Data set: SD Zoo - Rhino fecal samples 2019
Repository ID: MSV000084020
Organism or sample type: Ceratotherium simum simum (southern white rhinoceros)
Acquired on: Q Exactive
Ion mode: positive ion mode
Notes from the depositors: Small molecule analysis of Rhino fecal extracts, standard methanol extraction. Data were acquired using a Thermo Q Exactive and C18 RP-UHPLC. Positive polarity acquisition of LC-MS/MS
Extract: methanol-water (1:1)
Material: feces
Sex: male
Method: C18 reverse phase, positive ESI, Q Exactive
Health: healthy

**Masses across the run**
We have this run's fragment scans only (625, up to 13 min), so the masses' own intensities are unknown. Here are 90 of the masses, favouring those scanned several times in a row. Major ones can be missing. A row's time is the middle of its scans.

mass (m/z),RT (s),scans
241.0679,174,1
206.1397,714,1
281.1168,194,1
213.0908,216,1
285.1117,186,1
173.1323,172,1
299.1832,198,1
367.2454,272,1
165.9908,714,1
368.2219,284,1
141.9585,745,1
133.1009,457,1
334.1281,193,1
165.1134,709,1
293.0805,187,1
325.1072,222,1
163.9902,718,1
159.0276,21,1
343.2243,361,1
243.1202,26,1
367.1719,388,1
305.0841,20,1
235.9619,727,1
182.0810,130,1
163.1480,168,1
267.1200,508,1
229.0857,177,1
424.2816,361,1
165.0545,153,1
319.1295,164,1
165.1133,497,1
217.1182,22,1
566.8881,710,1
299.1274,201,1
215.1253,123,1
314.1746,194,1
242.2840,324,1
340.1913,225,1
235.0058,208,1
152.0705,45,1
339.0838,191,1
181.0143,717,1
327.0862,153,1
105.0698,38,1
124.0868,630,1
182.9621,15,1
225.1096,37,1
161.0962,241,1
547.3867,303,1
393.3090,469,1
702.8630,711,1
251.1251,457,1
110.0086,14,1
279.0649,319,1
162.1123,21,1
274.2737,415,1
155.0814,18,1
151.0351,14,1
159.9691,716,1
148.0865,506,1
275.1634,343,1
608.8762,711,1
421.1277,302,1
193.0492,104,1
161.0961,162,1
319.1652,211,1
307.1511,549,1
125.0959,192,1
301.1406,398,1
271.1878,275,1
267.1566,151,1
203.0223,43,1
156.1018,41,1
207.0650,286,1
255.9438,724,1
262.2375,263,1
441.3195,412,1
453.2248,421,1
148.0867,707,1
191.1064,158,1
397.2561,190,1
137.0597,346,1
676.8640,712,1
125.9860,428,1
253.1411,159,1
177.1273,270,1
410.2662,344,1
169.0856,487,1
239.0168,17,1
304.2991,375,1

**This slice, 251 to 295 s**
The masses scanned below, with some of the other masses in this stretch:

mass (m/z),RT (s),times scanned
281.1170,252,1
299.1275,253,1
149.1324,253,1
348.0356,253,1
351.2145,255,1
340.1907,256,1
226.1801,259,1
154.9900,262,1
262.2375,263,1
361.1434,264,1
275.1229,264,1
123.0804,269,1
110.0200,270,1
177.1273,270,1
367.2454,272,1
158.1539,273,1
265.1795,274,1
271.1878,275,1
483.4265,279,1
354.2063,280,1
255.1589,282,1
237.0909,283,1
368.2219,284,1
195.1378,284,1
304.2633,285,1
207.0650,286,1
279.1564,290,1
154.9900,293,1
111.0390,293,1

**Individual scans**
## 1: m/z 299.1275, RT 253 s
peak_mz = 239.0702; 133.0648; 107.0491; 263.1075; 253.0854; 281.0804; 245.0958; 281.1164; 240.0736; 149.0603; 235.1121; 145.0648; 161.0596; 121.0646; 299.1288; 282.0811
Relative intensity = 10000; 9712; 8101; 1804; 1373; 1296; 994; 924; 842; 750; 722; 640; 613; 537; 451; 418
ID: Likely Enterolactone, O=C1OCC(Cc2cccc(O)c2)C1Cc1cccc(O)c1 (C18H18O4, [M+H]+).
Candidates for C18H18O4 [M+H]+, with the chance of each: Enterolactone, O=C1OCC(Cc2cccc(O)c2)C1Cc1cccc(O)c1 (84%); something else (16%)
Fragment ions: 299.1288 precursor; 281.1164 C18H17O3+; 253.0854 C16H13O3+; 245.0958 C18H13O+; 239.0702 C15H11O3+; 235.1121 C17H15O+; 161.0596 C10H9O2+; 149.0603 C9H9O2+; 145.0648 C10H9O+; 133.0648 C9H9O+; 121.0646 C8H9O+; 107.0491 C7H7O+

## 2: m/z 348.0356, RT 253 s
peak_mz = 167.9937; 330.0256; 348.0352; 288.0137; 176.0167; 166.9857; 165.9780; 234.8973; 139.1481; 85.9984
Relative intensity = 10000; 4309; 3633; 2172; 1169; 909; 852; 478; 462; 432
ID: Candidate ion formulas, none certain: C16H14NO4S2+ 0.44. Neutral losses: H2O to 330.0256, C2H4O2 to 288.0137.

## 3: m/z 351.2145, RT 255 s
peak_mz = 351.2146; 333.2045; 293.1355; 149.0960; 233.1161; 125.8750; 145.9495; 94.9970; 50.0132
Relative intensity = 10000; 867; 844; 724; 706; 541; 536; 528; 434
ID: Tentative composition C18H32NaO5+. This scan alone may not settle the call.

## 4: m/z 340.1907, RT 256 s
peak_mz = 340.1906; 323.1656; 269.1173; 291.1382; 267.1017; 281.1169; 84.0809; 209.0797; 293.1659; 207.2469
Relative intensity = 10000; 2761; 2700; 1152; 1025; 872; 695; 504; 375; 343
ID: Composition C21H26NO3+; not identified further.
Fragment ions: 340.1906 precursor; 291.1382 C20H19O2+; 281.1169 C18H17O3+; 269.1173 C17H17O3+; 267.1017 C17H15O3+; 84.0809 C5H10N+

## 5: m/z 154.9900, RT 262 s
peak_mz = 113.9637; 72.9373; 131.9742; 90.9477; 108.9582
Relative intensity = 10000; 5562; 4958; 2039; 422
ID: Reads as inorganic or metal-containing ion.

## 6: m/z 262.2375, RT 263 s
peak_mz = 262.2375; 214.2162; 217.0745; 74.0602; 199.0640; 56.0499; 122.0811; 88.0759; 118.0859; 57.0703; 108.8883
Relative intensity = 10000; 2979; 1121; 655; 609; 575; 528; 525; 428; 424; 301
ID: [M+H]+ of C14H31NO3; a weak lead is N,N-bis(2-hydroxyethyl)decan-1-amine oxide, CCCCCCCCCC[N+]([O-])(CCO)CCO or something close to it.
Fragment ions: 262.2375 precursor; 214.2162 C13H28NO+; 122.0811 C4H12NO3+; 118.0859 C5H12NO2+; 88.0759 C4H10NO+; 74.0602 C3H8NO+; 57.0703 C4H9+; 56.0499 C3H6N+

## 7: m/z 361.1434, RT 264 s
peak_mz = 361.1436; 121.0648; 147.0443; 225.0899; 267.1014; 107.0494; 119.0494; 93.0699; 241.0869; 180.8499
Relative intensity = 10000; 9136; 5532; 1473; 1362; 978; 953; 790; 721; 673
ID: Small ions: 121.0648 C8H9O+, 107.0494 C7H7O+, 93.0699 C7H9+.

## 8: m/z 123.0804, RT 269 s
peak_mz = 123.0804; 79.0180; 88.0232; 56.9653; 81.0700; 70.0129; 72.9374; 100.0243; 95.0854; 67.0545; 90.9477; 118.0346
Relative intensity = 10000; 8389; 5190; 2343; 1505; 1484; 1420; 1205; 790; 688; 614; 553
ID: Likely formula C8H10O ([M+H]+, ion C8H11O+).

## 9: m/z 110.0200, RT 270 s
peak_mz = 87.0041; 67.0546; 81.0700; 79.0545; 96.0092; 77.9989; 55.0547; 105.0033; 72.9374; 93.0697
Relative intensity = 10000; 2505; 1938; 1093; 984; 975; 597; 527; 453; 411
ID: No confident match or formula.

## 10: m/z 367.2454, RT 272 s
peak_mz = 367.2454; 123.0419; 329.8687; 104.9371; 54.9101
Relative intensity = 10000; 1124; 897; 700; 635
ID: Composition C19H36NaO5+; not identified further. This scan alone may not settle the call.

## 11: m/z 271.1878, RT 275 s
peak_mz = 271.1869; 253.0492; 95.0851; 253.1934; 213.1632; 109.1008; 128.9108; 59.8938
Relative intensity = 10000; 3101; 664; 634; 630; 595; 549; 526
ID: Not annotated.

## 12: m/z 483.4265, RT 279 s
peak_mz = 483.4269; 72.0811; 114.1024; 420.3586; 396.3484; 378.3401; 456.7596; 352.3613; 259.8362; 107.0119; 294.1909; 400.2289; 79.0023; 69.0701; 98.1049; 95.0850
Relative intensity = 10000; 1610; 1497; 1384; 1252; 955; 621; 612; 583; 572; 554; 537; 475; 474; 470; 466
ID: Likely formula C27H54N4O3 ([M+H]+, ion C27H55N4O3+). This scan alone may not settle the call.
Candidates for C27H54N4O3 [M+H]+, with the chance of each: N=C(N)NCCCCNC(=O)CCCCCCCCCCCCCCCCCCCCC(=O)O (in silico) (12%); CN(C)C(=N)NCCCCNC(=O)CCCCCCCCCCCCCCCCCCC(=O)O (in silico) (8%); something else (80%)
Fragment ions: 483.4269 precursor; 420.3586 C25H46N3O2+; 396.3484 C27H44N2+•; 114.1024 C5H12N3+; 95.0850 C7H11+; 72.0811 C4H10N+; 69.0701 C5H9+

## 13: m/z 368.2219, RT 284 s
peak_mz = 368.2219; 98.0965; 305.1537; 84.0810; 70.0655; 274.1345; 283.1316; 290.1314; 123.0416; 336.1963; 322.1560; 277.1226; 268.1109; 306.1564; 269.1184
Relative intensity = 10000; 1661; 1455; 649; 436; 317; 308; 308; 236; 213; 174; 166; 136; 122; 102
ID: Tentative composition C23H30NO3+.
Fragment ions: 368.2219 precursor; 336.1963 C22H26NO2+; 322.1560 C21H22O3+•; 305.1537 C21H21O2+; 274.1345 C20H18O+•; 98.0965 C6H12N+; 84.0810 C5H10N+; 70.0655 C4H8N+

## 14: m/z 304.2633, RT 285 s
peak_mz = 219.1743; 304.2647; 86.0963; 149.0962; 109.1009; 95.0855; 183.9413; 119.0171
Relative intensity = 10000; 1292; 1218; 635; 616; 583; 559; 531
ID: Likely formula C20H33NO ([M+H]+, ion C20H34NO+).
Candidates for C20H33NO [M+H]+, with the chance of each: 2,6-ditert-butyl-4-(piperidin-1-ylmethyl)phenol, CC(C)(C)c1cc(CN2CCCCC2)cc(C(C)(C)C)c1O (22%); something else (78%)
Fragment ions: 304.2647 precursor; 219.1743 C15H23O+; 149.0962 C10H13O+; 109.1009 C8H13+; 95.0855 C7H11+; 86.0963 C5H12N+

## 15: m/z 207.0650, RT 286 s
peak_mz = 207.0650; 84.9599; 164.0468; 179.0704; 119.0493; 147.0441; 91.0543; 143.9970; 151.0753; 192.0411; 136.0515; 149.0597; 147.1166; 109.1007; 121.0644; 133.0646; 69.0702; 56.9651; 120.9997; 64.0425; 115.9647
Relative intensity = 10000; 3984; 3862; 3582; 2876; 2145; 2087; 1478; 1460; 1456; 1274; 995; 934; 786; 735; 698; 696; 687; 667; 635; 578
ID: Likely formula C11H10O4 ([M+H]+, ion C11H11O4+).
Fragment ions: 207.0650 precursor; 192.0411 C10H8O4+•; 179.0704 C10H11O3+; 164.0468 C9H8O3+•; 151.0753 C9H11O2+; 149.0597 C9H9O2+; 147.0441 C9H7O2+; 136.0515 C8H8O2+•; 133.0646 C9H9O+; 121.0644 C8H9O+; 119.0493 C8H7O+; 91.0543 C7H7+

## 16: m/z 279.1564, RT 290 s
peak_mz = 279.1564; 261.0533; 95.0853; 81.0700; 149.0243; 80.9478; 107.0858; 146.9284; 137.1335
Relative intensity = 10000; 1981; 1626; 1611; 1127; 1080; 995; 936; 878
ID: Composition C14H24NaO4+; not identified further. This ion alone may not settle the call.

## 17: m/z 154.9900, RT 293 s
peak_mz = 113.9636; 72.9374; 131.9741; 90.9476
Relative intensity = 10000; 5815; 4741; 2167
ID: Reads as inorganic or metal-containing ion.

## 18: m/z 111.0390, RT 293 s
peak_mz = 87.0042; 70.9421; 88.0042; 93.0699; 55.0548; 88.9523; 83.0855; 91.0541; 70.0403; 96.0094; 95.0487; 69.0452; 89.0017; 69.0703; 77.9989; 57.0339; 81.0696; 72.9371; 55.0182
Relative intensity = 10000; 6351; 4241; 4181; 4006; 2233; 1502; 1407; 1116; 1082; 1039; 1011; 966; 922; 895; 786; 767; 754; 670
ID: Not annotated.

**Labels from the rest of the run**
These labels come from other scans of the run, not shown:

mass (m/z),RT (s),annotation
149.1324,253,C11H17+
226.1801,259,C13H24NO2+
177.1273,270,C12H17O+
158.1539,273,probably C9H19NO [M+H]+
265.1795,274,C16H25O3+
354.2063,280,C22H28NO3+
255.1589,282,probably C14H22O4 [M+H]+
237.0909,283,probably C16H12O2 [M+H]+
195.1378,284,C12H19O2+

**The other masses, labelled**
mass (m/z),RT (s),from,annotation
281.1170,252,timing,probably [M+H-H2O]+ of the molecule that gives 299.1275 (likely Enterolactone)
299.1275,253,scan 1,"likely Enterolactone, C18H18O4 [M+H]+"
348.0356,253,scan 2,no label
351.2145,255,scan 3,tentatively C18H32NaO5+
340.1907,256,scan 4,C21H26NO3+
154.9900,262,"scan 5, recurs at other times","probably an inorganic or metal-containing ion (perhaps background, or a peak's tail)"
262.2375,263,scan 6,"tentatively N,N-bis(2-hydroxyethyl)decan-1-amine oxide or an isomer, C14H31NO3 [M+H]+, usually a lab contaminant"
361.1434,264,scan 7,no label
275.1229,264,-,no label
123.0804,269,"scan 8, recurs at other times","probably C8H10O [M+H]+ (perhaps background, or a peak's tail)"
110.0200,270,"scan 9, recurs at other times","no label (perhaps background, or a peak's tail)"
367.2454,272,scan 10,probably C19H36NaO5+
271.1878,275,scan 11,no label
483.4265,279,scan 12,probably C27H54N4O3 [M+H]+
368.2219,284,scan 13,tentatively C23H30NO3+
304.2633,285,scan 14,probably C20H33NO [M+H]+
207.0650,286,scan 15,probably C11H10O4 [M+H]+
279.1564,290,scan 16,probably C14H24NaO4+
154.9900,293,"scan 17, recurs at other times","probably an inorganic or metal-containing ion (perhaps background, or a peak's tail)"
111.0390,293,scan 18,no label

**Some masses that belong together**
- At 253 s, 2 masses probably come from one molecule, likely Enterolactone (C18H18O4): 299.1275 [M+H]+ and 281.1170 [M+H-H2O]+.